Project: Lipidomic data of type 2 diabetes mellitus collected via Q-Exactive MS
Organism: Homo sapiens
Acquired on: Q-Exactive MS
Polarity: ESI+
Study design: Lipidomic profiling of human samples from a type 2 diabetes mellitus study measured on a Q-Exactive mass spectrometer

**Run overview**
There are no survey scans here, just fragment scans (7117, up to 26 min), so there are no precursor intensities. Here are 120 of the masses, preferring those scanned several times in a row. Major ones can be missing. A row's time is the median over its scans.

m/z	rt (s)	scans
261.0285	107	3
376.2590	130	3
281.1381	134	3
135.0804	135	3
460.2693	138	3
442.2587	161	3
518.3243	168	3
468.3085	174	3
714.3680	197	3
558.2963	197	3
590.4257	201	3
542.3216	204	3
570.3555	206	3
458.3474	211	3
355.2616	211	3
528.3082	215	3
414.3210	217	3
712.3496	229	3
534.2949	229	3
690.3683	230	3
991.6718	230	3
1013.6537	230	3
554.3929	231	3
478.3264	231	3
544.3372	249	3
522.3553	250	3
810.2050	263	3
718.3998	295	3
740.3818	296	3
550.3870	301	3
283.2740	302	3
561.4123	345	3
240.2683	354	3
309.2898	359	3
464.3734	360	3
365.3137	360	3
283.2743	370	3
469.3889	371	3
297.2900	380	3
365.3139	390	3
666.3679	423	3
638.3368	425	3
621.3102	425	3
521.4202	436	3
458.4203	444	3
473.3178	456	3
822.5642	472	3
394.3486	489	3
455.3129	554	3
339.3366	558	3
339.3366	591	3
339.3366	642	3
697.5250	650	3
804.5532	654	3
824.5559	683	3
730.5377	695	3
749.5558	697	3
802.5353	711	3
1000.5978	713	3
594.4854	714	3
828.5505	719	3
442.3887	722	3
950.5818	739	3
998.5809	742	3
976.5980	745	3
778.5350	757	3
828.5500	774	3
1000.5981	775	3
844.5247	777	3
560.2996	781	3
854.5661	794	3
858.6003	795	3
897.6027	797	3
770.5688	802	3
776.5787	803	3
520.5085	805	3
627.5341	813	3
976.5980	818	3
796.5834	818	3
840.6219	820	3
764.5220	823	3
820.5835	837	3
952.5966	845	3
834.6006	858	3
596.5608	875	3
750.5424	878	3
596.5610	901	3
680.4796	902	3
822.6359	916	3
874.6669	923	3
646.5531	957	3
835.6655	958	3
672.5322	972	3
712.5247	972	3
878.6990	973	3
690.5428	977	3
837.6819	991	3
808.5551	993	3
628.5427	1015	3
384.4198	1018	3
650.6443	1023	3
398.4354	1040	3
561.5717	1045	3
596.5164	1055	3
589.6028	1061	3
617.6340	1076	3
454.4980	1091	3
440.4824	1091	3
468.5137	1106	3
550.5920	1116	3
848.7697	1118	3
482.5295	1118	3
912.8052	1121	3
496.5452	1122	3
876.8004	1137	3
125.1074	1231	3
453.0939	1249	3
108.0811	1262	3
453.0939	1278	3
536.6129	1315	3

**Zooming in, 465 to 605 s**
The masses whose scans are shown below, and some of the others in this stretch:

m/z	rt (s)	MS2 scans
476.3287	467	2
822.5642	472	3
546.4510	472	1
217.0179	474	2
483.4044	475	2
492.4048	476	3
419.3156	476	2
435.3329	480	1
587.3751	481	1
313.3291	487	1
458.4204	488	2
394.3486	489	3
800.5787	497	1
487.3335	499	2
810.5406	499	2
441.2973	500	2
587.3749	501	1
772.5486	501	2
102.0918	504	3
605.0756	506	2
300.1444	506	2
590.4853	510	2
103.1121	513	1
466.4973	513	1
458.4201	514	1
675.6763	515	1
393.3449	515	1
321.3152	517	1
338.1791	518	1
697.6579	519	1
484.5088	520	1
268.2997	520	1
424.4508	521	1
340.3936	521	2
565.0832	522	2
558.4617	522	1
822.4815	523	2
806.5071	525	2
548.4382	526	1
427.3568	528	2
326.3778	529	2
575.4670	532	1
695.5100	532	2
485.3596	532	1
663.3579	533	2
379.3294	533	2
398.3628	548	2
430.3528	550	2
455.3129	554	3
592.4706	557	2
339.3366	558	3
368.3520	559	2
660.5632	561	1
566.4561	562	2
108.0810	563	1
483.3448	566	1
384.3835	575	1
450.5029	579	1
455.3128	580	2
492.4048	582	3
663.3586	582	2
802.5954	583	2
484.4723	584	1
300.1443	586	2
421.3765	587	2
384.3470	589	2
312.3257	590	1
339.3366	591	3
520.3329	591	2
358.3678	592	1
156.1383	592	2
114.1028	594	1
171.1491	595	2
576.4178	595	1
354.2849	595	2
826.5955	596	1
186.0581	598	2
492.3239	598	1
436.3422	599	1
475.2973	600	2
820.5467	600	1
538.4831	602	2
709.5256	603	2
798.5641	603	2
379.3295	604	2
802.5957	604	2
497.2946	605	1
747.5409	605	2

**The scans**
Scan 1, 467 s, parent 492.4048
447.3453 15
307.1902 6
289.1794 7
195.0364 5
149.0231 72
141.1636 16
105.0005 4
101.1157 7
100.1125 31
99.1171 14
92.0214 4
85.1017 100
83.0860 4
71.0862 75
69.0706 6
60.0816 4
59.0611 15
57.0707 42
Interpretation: Tentative composition C30H54NO4+. Likely class: Benzene and substituted derivatives.
Peak formulas, by exact mass:
- 307.1902 C18H27O4+
- 149.0231 C8H5O3+
- 141.1636 C10H21+
- 99.1171 C7H15+
- 85.1017 C6H13+
- 83.0860 C6H11+
- 71.0862 C5H11+
- 69.0706 C5H9+
- 57.0707 C4H9+

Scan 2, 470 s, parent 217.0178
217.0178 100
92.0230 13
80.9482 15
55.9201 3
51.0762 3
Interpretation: Reads as inorganic or metal-containing ion. This scan alone may not settle the call.

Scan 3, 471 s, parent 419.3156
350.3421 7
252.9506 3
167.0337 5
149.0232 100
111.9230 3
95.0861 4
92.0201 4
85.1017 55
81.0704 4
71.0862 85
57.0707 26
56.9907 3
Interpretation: Ion C26H43O4+, likely [M+H]+ of C26H42O4; structure open. Likely class: Benzene and substituted derivatives.
Peak formulas, by exact mass:
- 167.0337 C8H7O4+
- 149.0232 C8H5O3+
- 85.1017 C6H13+
- 71.0862 C5H11+
- 57.0707 C4H9+

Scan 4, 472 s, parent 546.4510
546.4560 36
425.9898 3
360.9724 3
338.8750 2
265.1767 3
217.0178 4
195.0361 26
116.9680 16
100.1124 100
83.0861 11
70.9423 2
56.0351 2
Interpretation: Candidate ion formulas, none certain: C34H60NO4+ 0.65. Assuming C34H60NO4+: peaks explained: 100.1124 C6H14N+, 83.0861 C6H11+. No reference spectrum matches.

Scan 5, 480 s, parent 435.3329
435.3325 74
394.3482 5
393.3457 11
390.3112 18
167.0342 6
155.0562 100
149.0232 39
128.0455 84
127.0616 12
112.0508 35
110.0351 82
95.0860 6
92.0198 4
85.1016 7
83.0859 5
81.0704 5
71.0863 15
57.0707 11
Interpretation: Small ions: 149.0232 C8H5O3+, 112.0508 C4H6N3O+, 110.0351 C4H4N3O+, 95.0860 C7H11+, 85.1016 C6H13+, 81.0704 C6H9+. Possible markers: 149.0232 (phthalate). No formula scored well. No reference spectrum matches.

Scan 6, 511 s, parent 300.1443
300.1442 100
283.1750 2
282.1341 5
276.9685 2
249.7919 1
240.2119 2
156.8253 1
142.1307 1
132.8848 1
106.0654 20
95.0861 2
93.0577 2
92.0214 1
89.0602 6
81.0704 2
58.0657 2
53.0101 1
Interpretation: Tentative composition C14H22NO6+. This scan alone may not settle the call.
Peak formulas, by exact mass:
- 300.1442 precursor
- 282.1341 C14H20NO5+ loss of H2O
- 106.0654 C7H8N+
- 95.0861 C7H11+
- 93.0577 C6H7N+•
- 89.0602 C4H9O2+
- 81.0704 C6H9+
- 58.0657 C3H8N+

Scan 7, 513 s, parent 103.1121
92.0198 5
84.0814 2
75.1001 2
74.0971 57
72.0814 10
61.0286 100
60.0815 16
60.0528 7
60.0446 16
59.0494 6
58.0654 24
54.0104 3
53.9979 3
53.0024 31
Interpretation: Small ions: 74.0971 C4H12N+, 72.0814 C4H10N+, 59.0494 C3H7O+, 58.0654 C3H8N+. No formula scored well. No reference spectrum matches.

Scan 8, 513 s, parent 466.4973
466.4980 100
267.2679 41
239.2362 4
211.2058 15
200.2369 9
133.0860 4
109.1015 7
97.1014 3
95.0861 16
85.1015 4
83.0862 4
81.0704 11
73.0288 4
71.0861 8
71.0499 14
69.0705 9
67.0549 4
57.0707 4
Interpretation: Ion C31H64NO+, likely [M]+ of C31H64NO; structure open.
Chance of each structure for C31H64NO [M]+:
- 0.17 CCCCCCCCCCCCCC(=O)CCCC[N+](C)(C)CCCCCCCCCCC (in silico)
- 0.83 other
Peak formulas, by exact mass:
- 466.4980 precursor
- 211.2058 C14H27O+
- 200.2369 C13H30N+
- 109.1015 C8H13+
- 97.1014 C7H13+
- 95.0861 C7H11+
- 85.1015 C6H13+
- 83.0862 C6H11+
- 81.0704 C6H9+
- 71.0861 C5H11+
- 71.0499 C4H7O+
- 69.0705 C5H9+
- 67.0549 C5H7+
- 57.0707 C4H9+

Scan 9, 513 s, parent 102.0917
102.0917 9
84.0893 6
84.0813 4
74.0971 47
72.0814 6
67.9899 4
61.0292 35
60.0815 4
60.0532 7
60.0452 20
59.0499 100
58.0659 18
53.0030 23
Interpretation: Tentative composition C5H12NO+.
Peak formulas, by exact mass:
- 102.0917 precursor
- 84.0813 C5H10N+ loss of H2O
- 74.0971 C4H12N+ loss of CO
- 72.0814 C4H10N+ loss of CH2O
- 60.0815 C3H10N+ loss of C2H2O
- 60.0452 C2H6NO+ loss of C3H6
- 59.0499 C3H7O+ loss of C2H5N
- 58.0659 C3H8N+ loss of C2H4O

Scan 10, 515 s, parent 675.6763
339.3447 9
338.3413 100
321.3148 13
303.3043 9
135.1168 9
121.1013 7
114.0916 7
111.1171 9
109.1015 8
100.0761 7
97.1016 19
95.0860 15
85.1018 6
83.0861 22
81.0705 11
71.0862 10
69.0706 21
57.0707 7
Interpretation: Ion formula C44H87N2O2+; adduct and structure open.

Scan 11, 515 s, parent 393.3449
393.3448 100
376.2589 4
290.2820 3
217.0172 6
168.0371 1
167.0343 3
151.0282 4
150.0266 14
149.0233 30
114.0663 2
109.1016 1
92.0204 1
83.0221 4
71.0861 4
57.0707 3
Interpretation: Small ions: 149.0233 C8H5O3+, 114.0663 C4H8N3O+, 71.0861 C5H11+. Possible markers: 149.0233 (phthalate). No formula scored well. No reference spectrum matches.

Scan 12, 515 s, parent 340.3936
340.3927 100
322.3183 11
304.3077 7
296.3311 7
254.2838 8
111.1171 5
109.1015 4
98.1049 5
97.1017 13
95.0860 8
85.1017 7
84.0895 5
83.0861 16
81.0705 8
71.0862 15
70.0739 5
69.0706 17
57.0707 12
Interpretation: Tentative composition C23H50N+. This scan alone may not settle the call.

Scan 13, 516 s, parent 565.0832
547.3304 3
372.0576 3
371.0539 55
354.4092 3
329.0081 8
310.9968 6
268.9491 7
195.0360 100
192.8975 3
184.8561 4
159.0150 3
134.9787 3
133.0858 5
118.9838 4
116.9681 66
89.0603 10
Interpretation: Small ions: 133.0858 C6H13O3+, 89.0603 C4H9O2+. No formula scored well. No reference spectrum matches.

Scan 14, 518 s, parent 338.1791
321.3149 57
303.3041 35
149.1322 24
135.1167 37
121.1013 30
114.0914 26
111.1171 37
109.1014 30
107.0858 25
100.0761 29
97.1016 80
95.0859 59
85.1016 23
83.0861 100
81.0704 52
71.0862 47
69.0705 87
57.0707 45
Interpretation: Small ions: 135.1167 C10H15+, 121.1013 C9H13+, 114.0914 C6H12NO+, 111.1171 C8H15+, 109.1014 C8H13+, 107.0858 C8H11+, 100.0761 C5H10NO+, 97.1016 C7H13+, 95.0859 C7H11+, 85.1016 C6H13+, 83.0861 C6H11+, 81.0704 C6H9+, 71.0862 C5H11+, 69.0705 C5H9+. Candidate ion formulas, none certain: C18H28NO3S+ 0.34. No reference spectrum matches.

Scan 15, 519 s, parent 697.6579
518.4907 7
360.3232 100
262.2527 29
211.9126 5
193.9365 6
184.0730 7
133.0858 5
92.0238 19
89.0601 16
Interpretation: Ion formula C44H86N2NaO2+; adduct and structure open. This ion alone may not settle the call.

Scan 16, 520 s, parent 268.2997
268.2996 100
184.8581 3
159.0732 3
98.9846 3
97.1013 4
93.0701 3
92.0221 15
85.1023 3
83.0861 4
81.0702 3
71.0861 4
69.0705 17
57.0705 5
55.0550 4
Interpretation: Ion formula C18H38N+; adduct and structure open. This scan alone may not settle the call.
Peak formulas, by exact mass:
- 268.2996 precursor
- 97.1013 C7H13+
- 85.1023 C6H13+
- 83.0861 C6H11+
- 81.0702 C6H9+
- 71.0861 C5H11+
- 69.0705 C5H9+
- 57.0705 C4H9+
- 55.0550 C4H7+

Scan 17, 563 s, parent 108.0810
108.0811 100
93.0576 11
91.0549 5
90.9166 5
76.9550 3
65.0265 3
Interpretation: Ion C7H10N+, likely [M+H]+ of C7H9N; structure open.
Chance of each structure for C7H9N [M+H]+:
- 0.47 o-Toluidine, Cc1ccccc1N
- 0.11 4-Methylaniline, Cc1ccc(N)cc1
- 0.42 other
Peak formulas, by exact mass:
- 108.0811 precursor
- 93.0576 C6H7N+•
- 91.0549 C7H7+ loss of NH3
- 65.0265 C4H3N+•

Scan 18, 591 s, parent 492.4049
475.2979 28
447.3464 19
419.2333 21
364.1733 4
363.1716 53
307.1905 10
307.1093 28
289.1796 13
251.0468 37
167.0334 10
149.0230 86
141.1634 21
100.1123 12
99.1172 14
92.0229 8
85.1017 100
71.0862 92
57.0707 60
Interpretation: Tentatively Diundecyl phthalate, CCCCCCCCCCCOC(=O)c1ccccc1C(=O)OCCCCCCCCCCC or a related isomer (C30H50O4, [M+NH4]+).
Peak formulas, by exact mass:
- 307.1905 C18H27O4+
- 167.0334 C8H7O4+
- 149.0230 C8H5O3+
- 141.1634 C10H21+
- 99.1172 C7H15+
- 85.1017 C6H13+
- 71.0862 C5H11+
- 57.0707 C4H9+

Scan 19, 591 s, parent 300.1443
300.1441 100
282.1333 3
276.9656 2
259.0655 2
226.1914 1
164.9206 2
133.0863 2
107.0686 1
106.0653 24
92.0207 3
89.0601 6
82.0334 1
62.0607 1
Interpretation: Candidate ion formulas, none certain: C14H22NO6+ 0.90. The first would be C14H21NO6 as [M+H]+. Assuming C14H22NO6+: assigned ions: 133.0863 C6H13O3+, 106.0653 C7H8N+, 89.0601 C4H9O2+, 62.0607 C2H8NO+. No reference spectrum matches.

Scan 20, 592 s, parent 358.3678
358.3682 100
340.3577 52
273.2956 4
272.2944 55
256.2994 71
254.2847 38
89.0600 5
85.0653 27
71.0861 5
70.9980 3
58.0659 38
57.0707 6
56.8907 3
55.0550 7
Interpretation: Ion formula C22H48NO2+; adduct and structure open.
Peak formulas, by exact mass:
- 358.3682 precursor
- 340.3577 C22H46NO+ loss of H2O
- 254.2847 C17H36N+
- 85.0653 C5H9O+
- 71.0861 C5H11+
- 58.0659 C3H8N+
- 57.0707 C4H9+
- 55.0550 C4H7+

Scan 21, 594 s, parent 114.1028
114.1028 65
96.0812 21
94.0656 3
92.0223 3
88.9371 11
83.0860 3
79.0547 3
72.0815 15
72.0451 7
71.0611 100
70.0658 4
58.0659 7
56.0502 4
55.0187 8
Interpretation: Ion C5H12N3+, likely [M+H]+ of C5H11N3; structure open.
Peak formulas, by exact mass:
- 114.1028 precursor
- 72.0815 C4H10N+ loss of CH2N2
- 71.0611 C3H7N2+ loss of C2H5N
- 70.0658 C4H8N+ loss of CH4N2
- 58.0659 C3H8N+ loss of C2H4N2
- 56.0502 C3H6N+ loss of C2H6N2

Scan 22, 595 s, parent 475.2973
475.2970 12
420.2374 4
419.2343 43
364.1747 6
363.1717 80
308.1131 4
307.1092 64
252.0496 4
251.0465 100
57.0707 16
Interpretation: [M+H]+ of C28H43O4P; best candidate, uncertain: bis(2,4-ditert-butylphenyl) hydrogen phosphate, CC(C)(C)c1ccc(OP(=O)(O)Oc2ccc(C(C)(C)C)cc2C(C)(C)C)c(C(C)(C)C)c1. Likely class: Organic phosphoric acids and derivatives.
Chance of each structure for C28H43O4P [M+H]+:
- 0.58 bis(2,4-ditert-butylphenyl) hydrogen phosphate, CC(C)(C)c1ccc(OP(=O)(O)Oc2ccc(C(C)(C)C)cc2C(C)(C)C)c(C(C)(C)C)c1
- 0.42 other
Peak formulas, by exact mass:
- 475.2970 precursor
- 419.2343 C24H36O4P+ loss of C4H8
- 363.1717 C20H28O4P+
- 307.1092 C16H20O4P+
- 251.0465 C12H12O4P+
- 57.0707 C4H9+

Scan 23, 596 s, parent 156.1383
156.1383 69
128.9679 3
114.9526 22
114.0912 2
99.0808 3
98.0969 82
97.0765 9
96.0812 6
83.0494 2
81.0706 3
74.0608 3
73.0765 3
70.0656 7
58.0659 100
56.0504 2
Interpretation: [M+H]+ of C9H17NO; best candidate, uncertain: Triacetonamine, CC1(C)CC(=O)CC(C)(C)N1.
Chance of each structure for C9H17NO [M+H]+:
- 0.66 Triacetonamine, CC1(C)CC(=O)CC(C)(C)N1
- 0.34 other
Peak formulas, by exact mass:
- 156.1383 precursor
- 98.0969 C6H12N+ loss of C3H6O
- 96.0812 C6H10N+ loss of C3H8O
- 70.0656 C4H8N+ loss of C5H10O
- 58.0659 C3H8N+ loss of C6H10O

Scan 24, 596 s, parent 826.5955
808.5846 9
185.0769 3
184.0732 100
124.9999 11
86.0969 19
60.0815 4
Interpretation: Ion C46H85NO9P+, likely [M+H]+ of C46H84NO9P; structure open. Likely class: Glycerophospholipids.
Peak formulas, by exact mass:
- 808.5846 C46H83NO8P+ loss of H2O
- 184.0732 C5H15NO4P+
- 124.9999 C2H6O4P+
- 86.0969 C5H12N+
- 60.0815 C3H10N+

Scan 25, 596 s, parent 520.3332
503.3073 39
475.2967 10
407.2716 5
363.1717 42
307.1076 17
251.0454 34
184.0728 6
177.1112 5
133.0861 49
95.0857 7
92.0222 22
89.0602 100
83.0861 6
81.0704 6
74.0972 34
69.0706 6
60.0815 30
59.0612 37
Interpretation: Tentative composition C22H50NO12+. Likely class: Organooxygen compounds.
Peak formulas, by exact mass:
- 503.3073 C22H47O12+ loss of NH3
- 133.0861 C6H13O3+
- 95.0857 C7H11+
- 89.0602 C4H9O2+
- 83.0861 C6H11+
- 81.0704 C6H9+
- 69.0706 C5H9+

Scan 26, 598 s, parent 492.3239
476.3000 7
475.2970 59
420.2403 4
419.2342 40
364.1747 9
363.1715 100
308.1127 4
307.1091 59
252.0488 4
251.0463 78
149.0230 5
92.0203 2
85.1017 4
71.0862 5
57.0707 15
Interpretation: Comes out with scan 22, and together they fit one molecule, C28H43O4P, as [M+H]+ there and [M+NH4]+ here. That would make the ion C28H47NO4P+.

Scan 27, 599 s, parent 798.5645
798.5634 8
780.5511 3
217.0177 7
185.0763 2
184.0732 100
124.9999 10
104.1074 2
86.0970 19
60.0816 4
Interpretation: [M+H]+ of PC 36:4;O, C44H80NO9P.
Peak formulas, by exact mass:
- 798.5634 precursor
- 184.0732 C5H15NO4P+
- 124.9999 C2H6O4P+
- 86.0970 C5H12N+

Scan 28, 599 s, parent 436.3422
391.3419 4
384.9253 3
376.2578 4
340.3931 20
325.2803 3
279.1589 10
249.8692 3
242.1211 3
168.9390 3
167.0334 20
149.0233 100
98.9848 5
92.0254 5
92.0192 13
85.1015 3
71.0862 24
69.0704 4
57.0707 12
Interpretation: Ion C26H46NO4+, likely [M+NH4]+ of C26H42O4; structure open. Likely class: Benzene and substituted derivatives.
Chance of each structure for C26H42O4 [M+NH4]+:
- 0.06 Diisononyl phthalate, CC(C)CCCCCCOC(=O)c1ccccc1C(=O)OCCCCCCC(C)C
- 0.04 Octyl decyl phthalate, CCCCCCCCCCOC(=O)c1ccccc1C(=O)OCCCCCCCC
- 0.03 bis(3,5,5-trimethylhexyl) benzene-1,4-dicarboxylate, CC(CCOC(=O)c1ccc(C(=O)OCCC(C)CC(C)(C)C)cc1)CC(C)(C)C
- 0.03 bis(3,5,5-trimethylhexyl) benzene-1,3-dicarboxylate, CC(CCOC(=O)c1cccc(C(=O)OCCC(C)CC(C)(C)C)c1)CC(C)(C)C
- 0.84 other
Peak formulas, by exact mass:
- 279.1589 C16H23O4+
- 167.0334 C8H7O4+
- 149.0233 C8H5O3+
- 71.0862 C5H11+
- 57.0707 C4H9+

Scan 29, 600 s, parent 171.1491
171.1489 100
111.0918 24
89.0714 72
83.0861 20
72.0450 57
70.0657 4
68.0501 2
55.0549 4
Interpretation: Ion C9H19N2O+, likely [M+H]+ of C9H18N2O; structure open.
Chance of each structure for C9H18N2O [M+H]+:
- 0.28 3-Cyclohexyl-1,1-dimethylurea, CN(C)C(=O)NC1CCCCC1
- 0.72 other
Peak formulas, by exact mass:
- 171.1489 precursor
- 111.0918 C6H11N2+ loss of C3H8O
- 89.0714 C3H9N2O+ loss of C6H10
- 83.0861 C6H11+ loss of C3H8N2O
- 72.0450 C3H6NO+ loss of C6H13N
- 70.0657 C4H8N+
- 55.0549 C4H7+

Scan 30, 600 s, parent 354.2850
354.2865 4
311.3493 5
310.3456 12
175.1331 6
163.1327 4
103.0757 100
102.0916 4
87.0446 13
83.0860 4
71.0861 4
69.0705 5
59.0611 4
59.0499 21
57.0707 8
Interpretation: Ion C17H40NO6+, likely [M+NH4]+ of C17H36O6; structure open. Likely class: Organooxygen compounds.
Chance of each structure for C17H36O6 [M+NH4]+:
- 0.41 CCCCOCCOCCOCOCCOCCOCCCC
- 0.59 other
Peak formulas, by exact mass:
- 354.2865 precursor
- 175.1331 C9H19O3+
- 163.1327 C8H19O3+
- 103.0757 C5H11O2+
- 87.0446 C4H7O2+
- 71.0861 C5H11+
- 69.0705 C5H9+
- 59.0499 C3H7O+
- 57.0707 C4H9+

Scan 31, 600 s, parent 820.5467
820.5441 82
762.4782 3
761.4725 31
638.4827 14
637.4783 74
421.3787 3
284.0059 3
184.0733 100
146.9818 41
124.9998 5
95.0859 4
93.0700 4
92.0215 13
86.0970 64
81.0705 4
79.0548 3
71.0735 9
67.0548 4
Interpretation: Elutes with scan 27, and together they fit one molecule, C44H80NO9P, as [M+H]+ there and [M+Na]+ here. The ion is then C44H80NNaO9P+.
Peak formulas, by exact mass:
- 820.5441 precursor
- 761.4725 C41H71NaO9P+ loss of C3H9N
- 146.9818 C2H5NaO4P+
- 86.0970 C5H12N+
- 81.0705 C6H9+

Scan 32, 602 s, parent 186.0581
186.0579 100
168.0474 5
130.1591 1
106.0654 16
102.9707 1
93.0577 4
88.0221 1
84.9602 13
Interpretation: Tentative composition C8H12NO2S+.
Peak formulas, by exact mass:
- 186.0579 precursor
- 168.0474 C8H10NOS+ loss of H2O
- 106.0654 C7H8N+ loss of CH4O2S
- 93.0577 C6H7N+•
- 88.0221 C3H6NS+ loss of C5H6O2

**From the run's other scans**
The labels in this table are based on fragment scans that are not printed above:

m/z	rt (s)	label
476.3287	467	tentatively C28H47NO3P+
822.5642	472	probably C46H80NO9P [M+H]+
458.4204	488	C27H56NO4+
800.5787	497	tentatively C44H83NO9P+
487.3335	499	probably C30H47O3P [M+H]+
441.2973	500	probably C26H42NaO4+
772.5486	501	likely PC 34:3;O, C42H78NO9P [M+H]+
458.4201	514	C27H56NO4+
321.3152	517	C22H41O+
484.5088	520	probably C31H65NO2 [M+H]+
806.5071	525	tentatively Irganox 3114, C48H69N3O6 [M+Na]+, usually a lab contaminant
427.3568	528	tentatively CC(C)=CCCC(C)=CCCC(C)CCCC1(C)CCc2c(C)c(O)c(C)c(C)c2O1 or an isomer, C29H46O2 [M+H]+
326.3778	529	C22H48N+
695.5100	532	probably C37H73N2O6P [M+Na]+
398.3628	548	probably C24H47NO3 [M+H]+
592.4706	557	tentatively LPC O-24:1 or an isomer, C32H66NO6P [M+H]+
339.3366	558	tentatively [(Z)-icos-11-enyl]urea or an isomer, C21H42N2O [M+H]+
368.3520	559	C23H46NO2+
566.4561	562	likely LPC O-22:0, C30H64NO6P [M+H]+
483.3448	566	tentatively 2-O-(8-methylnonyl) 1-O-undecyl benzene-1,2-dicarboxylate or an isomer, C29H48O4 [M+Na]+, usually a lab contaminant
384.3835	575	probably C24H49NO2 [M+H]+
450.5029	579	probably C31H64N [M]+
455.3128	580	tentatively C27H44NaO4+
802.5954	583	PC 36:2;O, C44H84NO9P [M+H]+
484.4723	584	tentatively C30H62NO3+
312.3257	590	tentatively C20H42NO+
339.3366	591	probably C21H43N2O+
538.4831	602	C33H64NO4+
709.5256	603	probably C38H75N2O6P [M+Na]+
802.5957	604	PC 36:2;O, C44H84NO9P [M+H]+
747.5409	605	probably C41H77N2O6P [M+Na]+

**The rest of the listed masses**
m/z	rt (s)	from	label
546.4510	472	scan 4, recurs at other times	unassigned (perhaps background, or a peak's tail)
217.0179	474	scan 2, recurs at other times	probably an inorganic or metal-containing ion (perhaps background, or a peak's tail)
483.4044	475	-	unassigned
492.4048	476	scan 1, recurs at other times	tentatively C30H54NO4+ (perhaps background, or a peak's tail)
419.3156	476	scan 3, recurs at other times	probably C26H42O4 [M+H]+ (perhaps background, or a peak's tail)
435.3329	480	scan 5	unassigned
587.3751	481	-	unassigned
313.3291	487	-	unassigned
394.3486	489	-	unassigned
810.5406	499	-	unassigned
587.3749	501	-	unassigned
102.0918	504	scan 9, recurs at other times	tentatively C5H12NO+ (perhaps background, or a peak's tail)
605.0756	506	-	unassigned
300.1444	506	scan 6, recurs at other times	tentatively C14H22NO6+ (perhaps background, or a peak's tail)
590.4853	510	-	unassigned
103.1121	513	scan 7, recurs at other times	unassigned (perhaps background, or a peak's tail)
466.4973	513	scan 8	probably C31H64NO [M]+
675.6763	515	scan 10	probably C44H87N2O2+
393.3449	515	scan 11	unassigned
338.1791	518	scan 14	unassigned
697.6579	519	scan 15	probably C44H86N2NaO2+
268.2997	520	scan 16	probably C18H38N+
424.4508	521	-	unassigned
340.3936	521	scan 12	tentatively C23H50N+
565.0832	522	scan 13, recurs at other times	unassigned (perhaps background, or a peak's tail)
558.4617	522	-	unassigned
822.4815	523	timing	probably [M+K]+ of the molecule that gives 806.5071 (tentatively Irganox 3114), usually a lab contaminant
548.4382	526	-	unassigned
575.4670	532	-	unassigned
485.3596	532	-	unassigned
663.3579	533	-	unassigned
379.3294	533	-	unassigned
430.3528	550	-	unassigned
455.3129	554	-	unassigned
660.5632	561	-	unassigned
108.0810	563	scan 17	probably C7H9N [M+H]+
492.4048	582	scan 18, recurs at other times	tentatively Diundecyl phthalate or an isomer, C30H50O4 [M+NH4]+, usually a lab contaminant (perhaps background, or a peak's tail)
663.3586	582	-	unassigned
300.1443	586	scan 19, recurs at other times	unassigned (perhaps background, or a peak's tail)
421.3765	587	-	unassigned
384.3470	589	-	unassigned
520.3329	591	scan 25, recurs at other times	tentatively C22H50NO12+ (perhaps background, or a peak's tail)
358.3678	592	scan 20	C22H48NO2+
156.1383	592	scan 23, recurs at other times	tentatively Triacetonamine, C9H17NO [M+H]+, usually a lab contaminant (perhaps background, or a peak's tail)
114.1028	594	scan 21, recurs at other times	probably C5H11N3 [M+H]+ (perhaps background, or a peak's tail)
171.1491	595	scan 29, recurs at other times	probably C9H18N2O [M+H]+ (perhaps background, or a peak's tail)
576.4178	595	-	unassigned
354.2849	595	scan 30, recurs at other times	probably C17H36O6 [M+NH4]+ (perhaps background, or a peak's tail)
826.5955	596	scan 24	probably C46H84NO9P [M+H]+
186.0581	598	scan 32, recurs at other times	tentatively C8H12NO2S+ (perhaps background, or a peak's tail)
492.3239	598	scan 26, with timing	probably [M+NH4]+ of the molecule that gives 475.2973 (C28H43O4P), usually a lab contaminant
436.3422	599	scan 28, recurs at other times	probably C26H42O4 [M+NH4]+ (perhaps background, or a peak's tail)
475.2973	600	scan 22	tentatively bis(2,4-ditert-butylphenyl) hydrogen phosphate, C28H43O4P [M+H]+, usually a lab contaminant
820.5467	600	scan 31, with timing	probably [M+Na]+ of the molecule that gives 798.5641 (PC 36:4;O)
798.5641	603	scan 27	PC 36:4;O, C44H80NO9P [M+H]+
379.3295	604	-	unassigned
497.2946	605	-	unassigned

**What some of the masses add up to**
- At 525 s, 2 masses probably come from one molecule, tentatively Irganox 3114 (C48H69N3O6), usually a lab contaminant: 806.5071 [M+Na]+ and 822.4815 [M+K]+.
- At 600 s, 2 masses probably come from one molecule, tentatively bis(2,4-ditert-butylphenyl) hydrogen phosphate (C28H43O4P), usually a lab contaminant: 475.2973 [M+H]+ and 492.3239 [M+NH4]+.
- At 603 s, 2 masses probably come from one molecule, PC 36:4;O (C44H80NO9P): 798.5641 [M+H]+ and 820.5467 [M+Na]+.